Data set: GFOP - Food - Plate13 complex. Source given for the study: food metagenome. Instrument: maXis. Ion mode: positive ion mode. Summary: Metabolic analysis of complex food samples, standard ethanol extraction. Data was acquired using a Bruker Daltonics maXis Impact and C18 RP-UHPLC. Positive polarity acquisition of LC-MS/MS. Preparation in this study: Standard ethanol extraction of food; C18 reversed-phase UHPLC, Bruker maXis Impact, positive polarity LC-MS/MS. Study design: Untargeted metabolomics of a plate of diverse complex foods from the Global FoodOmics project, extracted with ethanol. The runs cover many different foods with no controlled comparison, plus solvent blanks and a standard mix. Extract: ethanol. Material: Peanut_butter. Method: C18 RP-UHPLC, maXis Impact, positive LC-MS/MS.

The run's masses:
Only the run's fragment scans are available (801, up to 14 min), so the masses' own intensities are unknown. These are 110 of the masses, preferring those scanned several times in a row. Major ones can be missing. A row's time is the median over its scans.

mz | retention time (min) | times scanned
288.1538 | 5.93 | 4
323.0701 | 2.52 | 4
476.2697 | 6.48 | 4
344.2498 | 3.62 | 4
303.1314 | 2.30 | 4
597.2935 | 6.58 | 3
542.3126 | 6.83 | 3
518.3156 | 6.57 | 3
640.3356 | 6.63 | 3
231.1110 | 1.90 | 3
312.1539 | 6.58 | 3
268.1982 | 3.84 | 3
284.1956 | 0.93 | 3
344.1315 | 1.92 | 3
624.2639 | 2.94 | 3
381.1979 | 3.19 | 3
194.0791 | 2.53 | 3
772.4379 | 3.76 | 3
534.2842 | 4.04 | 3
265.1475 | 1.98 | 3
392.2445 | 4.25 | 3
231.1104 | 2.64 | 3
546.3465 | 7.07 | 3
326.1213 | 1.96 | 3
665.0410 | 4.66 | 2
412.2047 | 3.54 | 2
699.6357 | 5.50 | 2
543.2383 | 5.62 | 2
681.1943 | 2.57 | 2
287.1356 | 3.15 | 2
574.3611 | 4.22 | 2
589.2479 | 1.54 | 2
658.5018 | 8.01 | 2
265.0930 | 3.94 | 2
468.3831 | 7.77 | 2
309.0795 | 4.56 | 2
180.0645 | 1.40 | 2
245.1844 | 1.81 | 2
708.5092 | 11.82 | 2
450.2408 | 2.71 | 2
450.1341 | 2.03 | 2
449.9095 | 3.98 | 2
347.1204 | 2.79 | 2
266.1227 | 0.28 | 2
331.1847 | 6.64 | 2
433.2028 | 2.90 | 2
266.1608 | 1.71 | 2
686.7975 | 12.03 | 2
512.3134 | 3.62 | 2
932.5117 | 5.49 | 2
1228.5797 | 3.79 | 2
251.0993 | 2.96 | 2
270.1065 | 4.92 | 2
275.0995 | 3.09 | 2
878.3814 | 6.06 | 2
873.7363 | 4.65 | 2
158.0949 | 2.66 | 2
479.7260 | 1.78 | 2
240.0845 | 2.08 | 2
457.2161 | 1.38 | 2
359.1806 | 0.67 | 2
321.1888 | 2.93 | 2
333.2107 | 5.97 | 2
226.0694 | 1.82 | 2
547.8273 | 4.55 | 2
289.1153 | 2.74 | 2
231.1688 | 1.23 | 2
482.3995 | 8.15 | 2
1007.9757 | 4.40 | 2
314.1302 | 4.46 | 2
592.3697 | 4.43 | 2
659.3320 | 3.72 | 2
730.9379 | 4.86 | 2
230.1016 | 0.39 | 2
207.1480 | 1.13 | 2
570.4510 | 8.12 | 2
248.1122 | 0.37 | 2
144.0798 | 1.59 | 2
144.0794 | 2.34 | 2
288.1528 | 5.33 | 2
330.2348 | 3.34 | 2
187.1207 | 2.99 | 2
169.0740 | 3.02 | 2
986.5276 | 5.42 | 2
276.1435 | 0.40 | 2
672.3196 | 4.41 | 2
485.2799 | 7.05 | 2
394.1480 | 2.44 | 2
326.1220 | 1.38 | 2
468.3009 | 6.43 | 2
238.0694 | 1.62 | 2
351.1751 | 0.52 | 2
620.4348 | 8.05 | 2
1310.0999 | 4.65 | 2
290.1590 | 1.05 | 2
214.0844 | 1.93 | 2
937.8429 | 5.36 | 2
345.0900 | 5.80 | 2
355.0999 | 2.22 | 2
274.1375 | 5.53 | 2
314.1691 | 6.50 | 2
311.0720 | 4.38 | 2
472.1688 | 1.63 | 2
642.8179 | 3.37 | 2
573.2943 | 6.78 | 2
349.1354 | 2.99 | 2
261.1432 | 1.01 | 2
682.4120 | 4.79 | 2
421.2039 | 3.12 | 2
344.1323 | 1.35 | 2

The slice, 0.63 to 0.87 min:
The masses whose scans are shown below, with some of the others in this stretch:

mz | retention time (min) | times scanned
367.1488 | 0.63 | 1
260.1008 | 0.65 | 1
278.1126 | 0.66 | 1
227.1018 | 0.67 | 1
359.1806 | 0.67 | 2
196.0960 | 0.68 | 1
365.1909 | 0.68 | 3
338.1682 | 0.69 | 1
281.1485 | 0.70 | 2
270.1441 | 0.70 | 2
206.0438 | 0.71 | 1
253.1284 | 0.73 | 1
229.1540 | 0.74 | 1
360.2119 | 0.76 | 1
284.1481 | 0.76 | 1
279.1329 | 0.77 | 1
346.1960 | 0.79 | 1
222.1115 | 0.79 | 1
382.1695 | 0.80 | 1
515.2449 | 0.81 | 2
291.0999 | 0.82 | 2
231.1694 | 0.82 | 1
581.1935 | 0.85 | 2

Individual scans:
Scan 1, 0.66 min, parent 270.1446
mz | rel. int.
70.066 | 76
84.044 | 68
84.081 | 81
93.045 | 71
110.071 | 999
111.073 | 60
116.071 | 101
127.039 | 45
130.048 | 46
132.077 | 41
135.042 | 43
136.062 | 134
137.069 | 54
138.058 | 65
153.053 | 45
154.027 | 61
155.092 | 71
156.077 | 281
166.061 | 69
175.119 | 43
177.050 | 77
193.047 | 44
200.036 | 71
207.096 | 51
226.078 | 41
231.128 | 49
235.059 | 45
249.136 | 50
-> Best ion formula, uncertain: C12H20N3O4+. A better scan would help confirm this.
Assigned peaks: 70.066 = C4H8N+; 84.044 = C4H6NO+; 84.081 = C5H10N+; 93.045 = C5H5N2+; 110.071 = C5H8N3+; 116.071 = C5H10NO2+; 127.039 = C6H7O3+; 130.048 = C5H8NO3+; 135.042 = C8H7O2+; 137.069 = C7H9N2O+; 153.053 = C8H9O3+; 156.077 = C6H10N3O2+; 166.061 = C7H8N3O2+; 226.078 = C9H12N3O4+ loss of C3H8

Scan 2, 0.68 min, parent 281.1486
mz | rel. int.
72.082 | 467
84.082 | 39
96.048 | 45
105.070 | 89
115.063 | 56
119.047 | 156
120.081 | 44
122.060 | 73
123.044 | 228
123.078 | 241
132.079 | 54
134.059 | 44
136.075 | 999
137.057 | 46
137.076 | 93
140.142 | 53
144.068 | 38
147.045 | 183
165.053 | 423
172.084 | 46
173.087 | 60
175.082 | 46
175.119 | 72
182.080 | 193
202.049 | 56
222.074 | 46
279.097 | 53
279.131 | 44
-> Ion C14H21N2O4+, likely [M+H]+ of C14H20N2O4; structure open. Likely class: Carboxylic acids and derivatives.
Assigned peaks: 72.082 = C4H10N+; 105.070 = C8H9+; 119.047 = C8H7O+; 120.081 = C8H10N+; 122.060 = C7H8NO+; 123.044 = C7H7O2+; 132.079 = C9H10N+; 134.059 = C8H8NO+; 136.075 = C8H10NO+; 140.142 = C9H18N+; 147.045 = C9H7O2+; 165.053 = C9H9O3+; 182.080 = C9H12NO3+ loss of C5H9NO; 222.074 = C11H12NO4+ loss of C3H9N

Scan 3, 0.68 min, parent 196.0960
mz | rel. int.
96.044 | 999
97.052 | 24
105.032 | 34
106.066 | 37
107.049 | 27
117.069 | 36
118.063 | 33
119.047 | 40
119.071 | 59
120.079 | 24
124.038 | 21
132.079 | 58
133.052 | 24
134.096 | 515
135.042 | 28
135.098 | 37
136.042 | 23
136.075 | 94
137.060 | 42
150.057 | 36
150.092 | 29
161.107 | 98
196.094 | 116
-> Best ion formula, uncertain: C10H14NO3+.
Assigned peaks: 96.044 = C5H6NO+; 119.071 = C5H11O3+ loss of C5H3N; 132.079 = C9H10N+ loss of CH2O2 + H2O; 134.096 = C9H12N+ loss of CH2O3; 136.075 = C8H10NO+ loss of C2H4O2; 137.060 = C8H9O2+ loss of C2H5NO; 196.094 = precursor
Possible structures for C10H13NO3 [M+H]+ (probability): 0.07 CN1C(=O)C2C3CC(C4OC34)C2C1O; 0.04 CN1C(=O)C2C3C=CC(C)(O3)C2C1O; 0.89 something else

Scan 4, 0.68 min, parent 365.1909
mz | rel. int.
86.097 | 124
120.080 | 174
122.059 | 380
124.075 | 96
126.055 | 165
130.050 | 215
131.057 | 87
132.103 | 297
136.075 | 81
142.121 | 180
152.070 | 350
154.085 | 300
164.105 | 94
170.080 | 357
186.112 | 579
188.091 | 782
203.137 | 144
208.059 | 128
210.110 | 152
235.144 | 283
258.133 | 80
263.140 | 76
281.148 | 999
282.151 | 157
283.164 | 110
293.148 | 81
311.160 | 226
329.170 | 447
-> Ion C15H29N2O8+, likely [M+H]+ of C15H28N2O8; structure open. Likely class: Carboxylic acids and derivatives.
Assigned peaks: 86.097 = C5H12N+; 120.080 = C8H10N+; 122.059 = C7H8NO+; 124.075 = C7H10NO+; 126.055 = C6H8NO2+; 130.050 = C5H8NO3+; 132.103 = C6H14NO2+; 136.075 = C8H10NO+; 142.121 = C8H16NO+; 152.070 = C8H10NO2+; 154.085 = C8H12NO2+; 164.105 = C10H14NO+; 170.080 = C8H12NO3+; 186.112 = C9H16NO3+; 188.091 = C8H14NO4+; 203.137 = C9H19N2O3+; 235.144 = C13H19N2O2+; 258.133 = C12H20NO5+; 263.140 = C14H19N2O3+; 281.148 = C14H21N2O4+; 283.164 = C14H23N2O4+; 293.148 = C15H21N2O4+; 311.160 = C15H23N2O5+ loss of 3 H2O; 329.170 = C15H25N2O6+ loss of 2 H2O
Possible structures for C15H28N2O8 [M+H]+ (probability): 0.08 CC(C)CC(NC(=O)C(C)NCC(=O)C(O)C(O)C(O)CO)C(=O)O (in silico); 0.04 CC(C)CC(NC(=O)C(C)NC(C=O)C(O)C(O)C(O)CO)C(=O)O (in silico); 0.88 something else

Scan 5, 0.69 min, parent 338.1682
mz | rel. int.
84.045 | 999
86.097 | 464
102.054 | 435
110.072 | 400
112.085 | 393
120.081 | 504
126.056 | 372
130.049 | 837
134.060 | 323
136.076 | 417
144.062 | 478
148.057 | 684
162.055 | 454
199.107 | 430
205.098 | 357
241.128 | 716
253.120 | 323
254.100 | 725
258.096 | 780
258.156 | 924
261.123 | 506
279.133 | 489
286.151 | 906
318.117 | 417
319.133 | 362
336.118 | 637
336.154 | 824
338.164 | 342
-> Best ion formula, uncertain: C16H24N3O5+. The call may need more than this one scan.
Assigned peaks: 84.045 = C4H6NO+; 86.097 = C5H12N+; 102.054 = C4H8NO2+; 110.072 = C5H8N3+; 112.085 = C5H10N3+; 120.081 = C8H10N+; 126.056 = C6H8NO2+; 130.049 = C5H8NO3+; 134.060 = C8H8NO+; 136.076 = C8H10NO+; 162.055 = C9H8NO2+; 199.107 = C9H15N2O3+; 205.098 = C11H13N2O2+; 254.100 = C12H16NO5+ loss of C4H8N2; 261.123 = C14H17N2O3+ loss of C2H7NO2; 279.133 = C14H19N2O4+ loss of C2H5NO

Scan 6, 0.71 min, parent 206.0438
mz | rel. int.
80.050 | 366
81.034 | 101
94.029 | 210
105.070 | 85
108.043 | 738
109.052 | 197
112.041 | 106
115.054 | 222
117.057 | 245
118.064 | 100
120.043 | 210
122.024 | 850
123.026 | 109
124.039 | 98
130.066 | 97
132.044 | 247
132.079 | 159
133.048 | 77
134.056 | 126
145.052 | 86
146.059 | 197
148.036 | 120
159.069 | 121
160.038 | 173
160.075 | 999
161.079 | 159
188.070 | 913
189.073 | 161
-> Ion C10H8NO4+, likely [M+H]+ of C10H7NO4; structure open.

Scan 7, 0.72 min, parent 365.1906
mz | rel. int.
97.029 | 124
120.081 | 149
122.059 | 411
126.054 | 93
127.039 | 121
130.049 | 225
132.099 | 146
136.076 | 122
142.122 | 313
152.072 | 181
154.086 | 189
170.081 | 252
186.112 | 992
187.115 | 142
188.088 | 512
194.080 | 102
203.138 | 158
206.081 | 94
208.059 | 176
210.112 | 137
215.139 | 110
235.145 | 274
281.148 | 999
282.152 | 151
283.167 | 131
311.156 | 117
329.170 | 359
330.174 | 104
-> Ion C15H29N2O8+, likely [M+H]+ of C15H28N2O8; structure open.
Assigned peaks: 97.029 = C5H5O2+; 120.081 = C8H10N+; 122.059 = C7H8NO+; 126.054 = C6H8NO2+; 127.039 = C6H7O3+; 130.049 = C5H8NO3+; 136.076 = C8H10NO+; 142.122 = C8H16NO+; 152.072 = C8H10NO2+; 154.086 = C8H12NO2+; 170.081 = C8H12NO3+; 186.112 = C9H16NO3+; 194.080 = C10H12NO3+; 203.138 = C9H19N2O3+; 215.139 = C10H19N2O3+; 235.145 = C13H19N2O2+; 281.148 = C14H21N2O4+; 283.167 = C14H23N2O4+; 329.170 = C15H25N2O6+ loss of 2 H2O
Possible structures for C15H28N2O8 [M+H]+ (probability): 0.08 CC(C)CC(NC(=O)C(C)NCC(=O)C(O)C(O)C(O)CO)C(=O)O (in silico); 0.04 CC(C)CC(NC(=O)C(C)NC(C=O)C(O)C(O)C(O)CO)C(=O)O (in silico); 0.88 something else

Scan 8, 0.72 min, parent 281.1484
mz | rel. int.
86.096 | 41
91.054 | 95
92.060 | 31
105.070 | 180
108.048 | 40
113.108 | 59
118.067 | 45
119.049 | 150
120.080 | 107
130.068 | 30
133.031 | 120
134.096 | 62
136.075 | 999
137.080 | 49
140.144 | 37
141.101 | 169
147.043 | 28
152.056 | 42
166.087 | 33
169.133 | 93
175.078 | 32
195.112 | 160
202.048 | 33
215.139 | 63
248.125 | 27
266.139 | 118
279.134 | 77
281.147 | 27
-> [M+H]+ of C14H20N2O4; probably Tyrosyl-Valine, CC(C)C(NC(=O)C(N)Cc1ccc(O)cc1)C(=O)O or a near isomer. Likely class: Carboxylic acids and derivatives.
Assigned peaks: 86.096 = C5H12N+; 91.054 = C7H7+; 105.070 = C8H9+; 113.108 = C6H13N2+; 119.049 = C8H7O+; 120.080 = C8H10N+; 134.096 = C9H12N+; 136.075 = C8H10NO+; 141.101 = C7H13N2O+; 169.133 = C9H17N2O+; 195.112 = C10H15N2O2+ loss of C4H6O2; 215.139 = C10H19N2O3+ loss of C4H2O; 281.147 = precursor
Possible structures for C14H20N2O4 [M+H]+ (probability): 0.46 Tyrosyl-Valine, CC(C)C(NC(=O)C(N)Cc1ccc(O)cc1)C(=O)O; 0.54 something else

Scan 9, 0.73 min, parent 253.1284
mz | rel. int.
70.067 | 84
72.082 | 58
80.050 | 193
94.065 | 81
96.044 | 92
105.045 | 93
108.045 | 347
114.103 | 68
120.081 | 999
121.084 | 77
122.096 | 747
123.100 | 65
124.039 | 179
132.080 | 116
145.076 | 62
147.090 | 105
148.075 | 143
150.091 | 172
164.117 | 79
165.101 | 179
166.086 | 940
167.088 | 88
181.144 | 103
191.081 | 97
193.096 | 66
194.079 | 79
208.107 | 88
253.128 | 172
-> Ion C11H17N4O3+, likely [M+H]+ of C11H16N4O3; structure open.
Assigned peaks: 72.082 = C4H10N+; 80.050 = C5H6N+; 94.065 = C6H8N+; 96.044 = C5H6NO+; 105.045 = C6H5N2+; 108.045 = C6H6NO+; 120.081 = C8H10N+; 122.096 = C8H12N+; 124.039 = C6H6NO2+; 132.080 = C9H10N+; 145.076 = C9H9N2+; 147.090 = C9H11N2+; 148.075 = C9H10NO+; 150.091 = C9H12NO+; 164.117 = C9H14N3+ loss of C2H3NO3; 165.101 = C9H13N2O+ loss of C2H4N2O2; 166.086 = C9H12NO2+ loss of C2H5N3O; 181.144 = C9H17N4+ loss of C2O3; 191.081 = C10H11N2O2+ loss of CH6N2O; 193.096 = C10H13N2O2+ loss of CH4N2O; 194.079 = C10H12NO3+ loss of CH5N3; 208.107 = C10H14N3O2+ loss of CH3NO; 253.128 = precursor

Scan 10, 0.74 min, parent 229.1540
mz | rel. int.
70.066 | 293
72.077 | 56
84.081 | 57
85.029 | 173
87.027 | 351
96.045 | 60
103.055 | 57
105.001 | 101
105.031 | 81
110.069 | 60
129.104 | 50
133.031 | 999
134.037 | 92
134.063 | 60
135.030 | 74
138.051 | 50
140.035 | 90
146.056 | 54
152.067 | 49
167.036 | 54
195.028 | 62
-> Ion formula C11H21N2O3+; adduct and structure open. A better scan would help confirm this. Some main peaks are unassigned, so the spectrum may be mixed.

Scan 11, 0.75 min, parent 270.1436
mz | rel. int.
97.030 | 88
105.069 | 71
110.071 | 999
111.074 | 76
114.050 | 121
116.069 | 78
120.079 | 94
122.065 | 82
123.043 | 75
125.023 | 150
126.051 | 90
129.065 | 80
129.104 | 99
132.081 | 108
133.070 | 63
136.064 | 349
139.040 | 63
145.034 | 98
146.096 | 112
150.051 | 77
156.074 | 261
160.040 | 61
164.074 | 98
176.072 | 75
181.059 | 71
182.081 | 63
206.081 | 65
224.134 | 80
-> Ion C12H20N3O4+, likely [M+H]+ of C12H19N3O4; structure open.
Assigned peaks: 105.069 = C8H9+; 110.071 = C5H8N3+; 116.069 = C5H10NO2+; 120.079 = C8H10N+; 123.043 = C7H7O2+; 125.023 = C6H5O3+; 129.065 = C5H9N2O2+; 132.081 = C9H10N+; 146.096 = C10H12N+; 150.051 = C3H8N3O4+; 160.040 = C9H6NO2+; 181.059 = C8H9N2O3+ loss of C4H11NO; 182.081 = C9H12NO3+ loss of C3H8N2O; 206.081 = C11H12NO3+
Possible structures for C12H19N3O4 [M+H]+ (probability): 0.06 CCCC(O)CC(=O)NC(Cc1cnc[nH]1)C(=O)O (in silico); 0.04 COC(=O)C(Cc1cnc[nH]1)NC(=O)OC(C)(C)C; 0.90 something else

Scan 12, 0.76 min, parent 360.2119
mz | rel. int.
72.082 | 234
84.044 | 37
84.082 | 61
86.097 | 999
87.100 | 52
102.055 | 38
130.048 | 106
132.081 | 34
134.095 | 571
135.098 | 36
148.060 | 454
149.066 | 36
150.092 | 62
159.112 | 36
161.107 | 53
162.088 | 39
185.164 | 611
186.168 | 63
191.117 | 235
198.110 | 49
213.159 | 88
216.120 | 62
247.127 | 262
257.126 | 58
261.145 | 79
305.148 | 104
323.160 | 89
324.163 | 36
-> Ion C16H30N3O6+, likely [M+H]+ of C16H29N3O6; structure open. A better scan would help confirm this.
Assigned peaks: 72.082 = C4H10N+; 84.082 = C5H10N+; 86.097 = C5H12N+; 130.048 = C5H8NO3+; 134.095 = C9H12N+; 148.060 = C5H10NO4+; 150.092 = C9H12NO+; 161.107 = C10H13N2+; 185.164 = C10H21N2O+; 191.117 = C11H15N2O+; 198.110 = C10H16NO3+; 213.159 = C11H21N2O2+; 216.120 = C10H18NO4+; 247.127 = C10H19N2O5+; 257.126 = C15H17N2O2+; 261.145 = C11H21N2O5+ loss of C5H9NO

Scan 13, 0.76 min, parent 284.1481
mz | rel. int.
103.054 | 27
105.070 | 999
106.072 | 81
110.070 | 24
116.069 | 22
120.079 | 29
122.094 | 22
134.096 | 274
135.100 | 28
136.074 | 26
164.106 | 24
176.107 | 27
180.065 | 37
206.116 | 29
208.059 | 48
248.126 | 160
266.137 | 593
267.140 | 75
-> Level 3: related to the [M+H]+ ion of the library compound, OCC(O)C(O)C(O)CNCCc1ccccc1, with +CO (+27.9949 Da). (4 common, 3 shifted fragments) Ion C14H22NO5+, neutral C14H21NO5. The link is tentative.
Assigned peaks: 105.070 = C8H9+; 122.094 = C8H12N+; 134.096 = C9H12N+; 164.106 = C10H14NO+; 176.107 = C11H14NO+; 248.126 = C14H18NO3+ loss of 2 H2O; 266.137 = C14H20NO4+ loss of H2O

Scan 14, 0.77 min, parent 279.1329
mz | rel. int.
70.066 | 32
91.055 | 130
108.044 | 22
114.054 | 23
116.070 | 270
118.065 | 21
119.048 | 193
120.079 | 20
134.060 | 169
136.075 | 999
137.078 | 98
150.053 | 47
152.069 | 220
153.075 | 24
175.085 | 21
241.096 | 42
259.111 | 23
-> Formula C14H18N2O4, ion [M+H]+. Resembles tyrosyl-proline (NC(Cc1ccc(O)cc1)C(=O)N1CCCC1C(=O)O) but not peak for peak; possibly an isomer. Belongs to Organic acids and derivatives > Carboxylic acids and derivatives.
Assigned peaks: 70.066 = C4H8N+; 91.055 = C7H7+; 114.054 = C5H8NO2+; 116.070 = C5H10NO2+; 118.065 = C8H8N+; 119.048 = C8H7O+; 136.075 = C8H10NO+

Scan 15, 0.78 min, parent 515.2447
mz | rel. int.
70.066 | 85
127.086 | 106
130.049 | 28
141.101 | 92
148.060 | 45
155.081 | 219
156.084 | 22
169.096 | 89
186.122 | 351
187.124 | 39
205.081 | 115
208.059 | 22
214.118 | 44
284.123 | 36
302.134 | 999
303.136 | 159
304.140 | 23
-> Ion C21H35N6O9+, likely [M+H]+ of C21H34N6O9; structure open. Likely class: Carboxylic acids and derivatives.
Assigned peaks: 70.066 = C4H8N+; 127.086 = C6H11N2O+; 141.101 = C7H13N2O+; 155.081 = C7H11N2O2+; 169.096 = C8H13N2O2+; 186.122 = C8H16N3O2+; 214.118 = C9H16N3O3+; 302.134 = C12H20N3O6+
Possible structures for C21H34N6O9 [M+H]+ (probability): 0.21 CC(C)C(NC(=O)C(N)CC(N)=O)C(=O)N1CCCC1C(=O)NCC(=O)NC(CCC(=O)O)C(=O)O (in silico); 0.79 something else

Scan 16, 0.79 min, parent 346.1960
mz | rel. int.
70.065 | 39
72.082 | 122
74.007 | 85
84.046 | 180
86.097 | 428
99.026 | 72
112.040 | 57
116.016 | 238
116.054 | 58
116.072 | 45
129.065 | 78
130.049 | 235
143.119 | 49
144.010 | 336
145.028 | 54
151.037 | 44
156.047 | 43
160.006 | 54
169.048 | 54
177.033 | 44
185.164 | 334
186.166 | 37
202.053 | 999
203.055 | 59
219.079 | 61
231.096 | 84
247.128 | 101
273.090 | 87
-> By mass alone: 112.040 C5H6NO2+, 86.097 C5H12N+, 72.082 C4H10N+. Possible markers: 86.097 (leucine or isoleucine immonium).

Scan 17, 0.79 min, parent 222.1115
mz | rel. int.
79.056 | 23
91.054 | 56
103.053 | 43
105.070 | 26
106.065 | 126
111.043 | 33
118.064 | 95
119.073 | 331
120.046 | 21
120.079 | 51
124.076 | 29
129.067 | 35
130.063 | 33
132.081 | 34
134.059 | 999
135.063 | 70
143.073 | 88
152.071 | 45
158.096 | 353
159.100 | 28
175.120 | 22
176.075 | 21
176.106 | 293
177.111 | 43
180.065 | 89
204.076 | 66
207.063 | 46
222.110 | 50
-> Likely 2-(2-oxopropylamino)-3-phenylpropanoic acid, CC(=O)CNC(Cc1ccccc1)C(=O)O (C12H15NO3, [M+H]+).
Assigned peaks: 91.054 = C7H7+ benzyl/tropylium; 103.053 = C8H7+; 106.065 = C7H8N+; 118.064 = C8H8N+; 120.079 = C8H10N+ phenylalanine immonium; 134.059 = C8H8NO+ loss of C4H8O2; 152.071 = C8H10NO2+ loss of C4H6O; 158.096 = C11H12N+ loss of CH2O2 + H2O; 176.106 = C11H14NO+ loss of CH2O2; 180.065 = C9H10NO3+ loss of C3H6; 222.110 = precursor
Possible structures for C12H15NO3 [M+H]+ (probability): 0.71 2-(2-oxopropylamino)-3-phenylpropanoic acid, CC(=O)CNC(Cc1ccccc1)C(=O)O; 0.29 something else

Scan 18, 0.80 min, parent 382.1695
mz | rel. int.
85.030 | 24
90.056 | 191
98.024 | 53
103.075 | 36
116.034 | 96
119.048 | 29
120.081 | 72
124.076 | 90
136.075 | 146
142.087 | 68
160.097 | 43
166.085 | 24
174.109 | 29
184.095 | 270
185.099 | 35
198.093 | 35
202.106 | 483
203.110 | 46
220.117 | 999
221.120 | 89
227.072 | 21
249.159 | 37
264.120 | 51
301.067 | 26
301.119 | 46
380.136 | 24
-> [M+H]+ of C15H27NO10; a weak lead is CC(C)(COC1OC(CO)C(O)C(O)C1O)C(O)C(=O)NCCC(=O)O or something close to it. Likely class: Fatty Acyls.
Assigned peaks: 90.056 = C3H8NO2+; 98.024 = C4H4NO2+; 116.034 = C4H6NO3+; 120.081 = C8H10N+; 124.076 = C7H10NO+; 136.075 = C8H10NO+; 142.087 = C7H12NO2+; 160.097 = C7H14NO3+; 184.095 = C9H14NO3+; 202.106 = C9H16NO4+; 220.117 = C9H18NO5+; 264.120 = C14H18NO4+
Possible structures for C15H27NO10 [M+H]+ (probability): 0.23 CC(C)(COC1OC(CO)C(O)C(O)C1O)C(O)C(=O)NCCC(=O)O; 0.77 something else

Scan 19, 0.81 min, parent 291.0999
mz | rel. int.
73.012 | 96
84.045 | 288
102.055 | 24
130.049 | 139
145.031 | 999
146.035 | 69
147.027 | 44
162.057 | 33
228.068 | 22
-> [M+H]+ of Glutamyl-S-allylcysteine (C11H18N2O5S); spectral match. C=CCSCC(NC(=O)CCC(N)C(=O)O)C(=O)O. Belongs to Organic acids and derivatives > Carboxylic acids and derivatives.
Assigned peaks: 73.012 = C3H5S+; 84.045 = C4H6NO+; 130.049 = C5H8NO3+ from *C(=O)CCC(N)C(=O)O; 145.031 = C6H9O2S+ from *C(CSCC=C)C(=O)O; 162.057 = C6H12NO2S+ from *NC(CSCC=C)C(=O)O; 228.068 = C10H14NO3S+ loss of CH5NO2

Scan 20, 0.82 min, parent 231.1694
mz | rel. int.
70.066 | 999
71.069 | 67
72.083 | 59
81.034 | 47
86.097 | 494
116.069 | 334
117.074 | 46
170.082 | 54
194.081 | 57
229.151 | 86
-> [M+H]+ of C11H22N2O3; a weak lead is H-Ile-Val-OH, CCC(C)C(N)C(=O)NC(C(=O)O)C(C)C or something close to it. Likely class: Carboxylic acids and derivatives.
Assigned peaks: 70.066 = C4H8N+; 81.034 = C5H5O+; 86.097 = C5H12N+; 116.069 = C5H10NO2+
Possible structures for C11H22N2O3 [M+H]+ (probability): 0.11 H-Ile-Val-OH, CCC(C)C(N)C(=O)NC(C(=O)O)C(C)C; 0.09 Leucylvaline, CC(C)CC(N)C(=O)NC(C(=O)O)C(C)C; 0.80 something else

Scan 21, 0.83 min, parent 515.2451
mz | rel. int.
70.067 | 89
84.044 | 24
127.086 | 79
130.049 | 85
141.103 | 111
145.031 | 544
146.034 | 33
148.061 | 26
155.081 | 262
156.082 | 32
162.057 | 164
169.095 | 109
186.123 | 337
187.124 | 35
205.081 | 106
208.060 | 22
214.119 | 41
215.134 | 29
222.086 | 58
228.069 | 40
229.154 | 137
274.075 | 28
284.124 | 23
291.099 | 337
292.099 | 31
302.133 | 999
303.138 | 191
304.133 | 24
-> Ion C21H35N6O9+, likely [M+H]+ of C21H34N6O9; structure open. Likely class: Carboxylic acids and derivatives.
Assigned peaks: 127.086 = C6H11N2O+; 130.049 = C5H8NO3+; 141.103 = C7H13N2O+; 155.081 = C7H11N2O2+; 169.095 = C8H13N2O2+; 186.123 = C8H16N3O2+; 214.119 = C9H16N3O3+; 222.086 = C10H12N3O3+; 229.154 = C11H21N2O3+; 302.133 = C12H20N3O6+
Possible structures for C21H34N6O9 [M+H]+ (probability): 0.21 CC(C)C(NC(=O)C(N)CC(N)=O)C(=O)N1CCCC1C(=O)NCC(=O)NC(CCC(=O)O)C(=O)O (in silico); 0.79 something else

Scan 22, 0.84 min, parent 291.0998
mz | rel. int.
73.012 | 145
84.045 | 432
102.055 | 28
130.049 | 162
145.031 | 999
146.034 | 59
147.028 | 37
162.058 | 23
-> [M+H]+ of Glutamyl-S-allylcysteine (C11H18N2O5S); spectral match. C=CCSCC(NC(=O)CCC(N)C(=O)O)C(=O)O. (Carboxylic acids and derivatives).
Assigned peaks: 73.012 = C3H5S+; 84.045 = C4H6NO+; 130.049 = C5H8NO3+ from *C(=O)CCC(N)C(=O)O; 145.031 = C6H9O2S+ from *C(CSCC=C)C(=O)O; 162.058 = C6H12NO2S+ from *NC(CSCC=C)C(=O)O

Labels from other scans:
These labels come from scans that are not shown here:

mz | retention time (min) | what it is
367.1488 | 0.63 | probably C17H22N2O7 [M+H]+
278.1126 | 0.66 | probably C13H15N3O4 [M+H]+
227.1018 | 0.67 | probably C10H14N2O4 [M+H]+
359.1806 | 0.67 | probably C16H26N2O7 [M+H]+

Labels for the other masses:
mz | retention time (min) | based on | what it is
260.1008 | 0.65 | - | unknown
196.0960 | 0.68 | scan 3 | tentatively C10H14NO3+
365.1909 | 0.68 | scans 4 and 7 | probably C15H28N2O8 [M+H]+
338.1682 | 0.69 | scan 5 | tentatively C16H24N3O5+
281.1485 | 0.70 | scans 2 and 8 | likely Tyrosyl-Valine or an isomer, C14H20N2O4 [M+H]+
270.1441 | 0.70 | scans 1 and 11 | probably C12H19N3O4 [M+H]+
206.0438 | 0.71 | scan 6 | probably C10H7NO4 [M+H]+
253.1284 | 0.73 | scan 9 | probably C11H16N4O3 [M+H]+
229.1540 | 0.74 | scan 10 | probably C11H21N2O3+ (the spectrum may be mixed)
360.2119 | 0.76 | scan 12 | probably C16H29N3O6 [M+H]+
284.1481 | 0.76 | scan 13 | probably C14H21NO5 [M+H]+
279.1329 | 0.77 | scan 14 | tentatively tyrosyl-proline or an isomer, C14H18N2O4 [M+H]+
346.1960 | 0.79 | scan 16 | unknown
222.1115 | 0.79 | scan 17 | likely 2-(2-oxopropylamino)-3-phenylpropanoic acid, C12H15NO3 [M+H]+
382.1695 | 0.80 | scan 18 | tentatively CC(C)(COC1OC(CO)C(O)C(O)C1O)C(O)C(=O)NCCC(=O)O or an isomer, C15H27NO10 [M+H]+
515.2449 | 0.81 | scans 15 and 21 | probably C21H34N6O9 [M+H]+
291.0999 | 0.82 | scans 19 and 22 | putatively Glutamyl-S-allylcysteine, C11H18N2O5S [M+H]+
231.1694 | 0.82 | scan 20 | tentatively H-Ile-Val-OH or an isomer, C11H22N2O3 [M+H]+
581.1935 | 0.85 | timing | probably [2M+H]+ of the molecule that gives 291.0999 (putatively Glutamyl-S-allylcysteine)

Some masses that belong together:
- At 0.82 min, 2 masses probably come from one molecule, putatively Glutamyl-S-allylcysteine (C11H18N2O5S): 291.0999 [M+H]+ and 581.1935 [2M+H]+.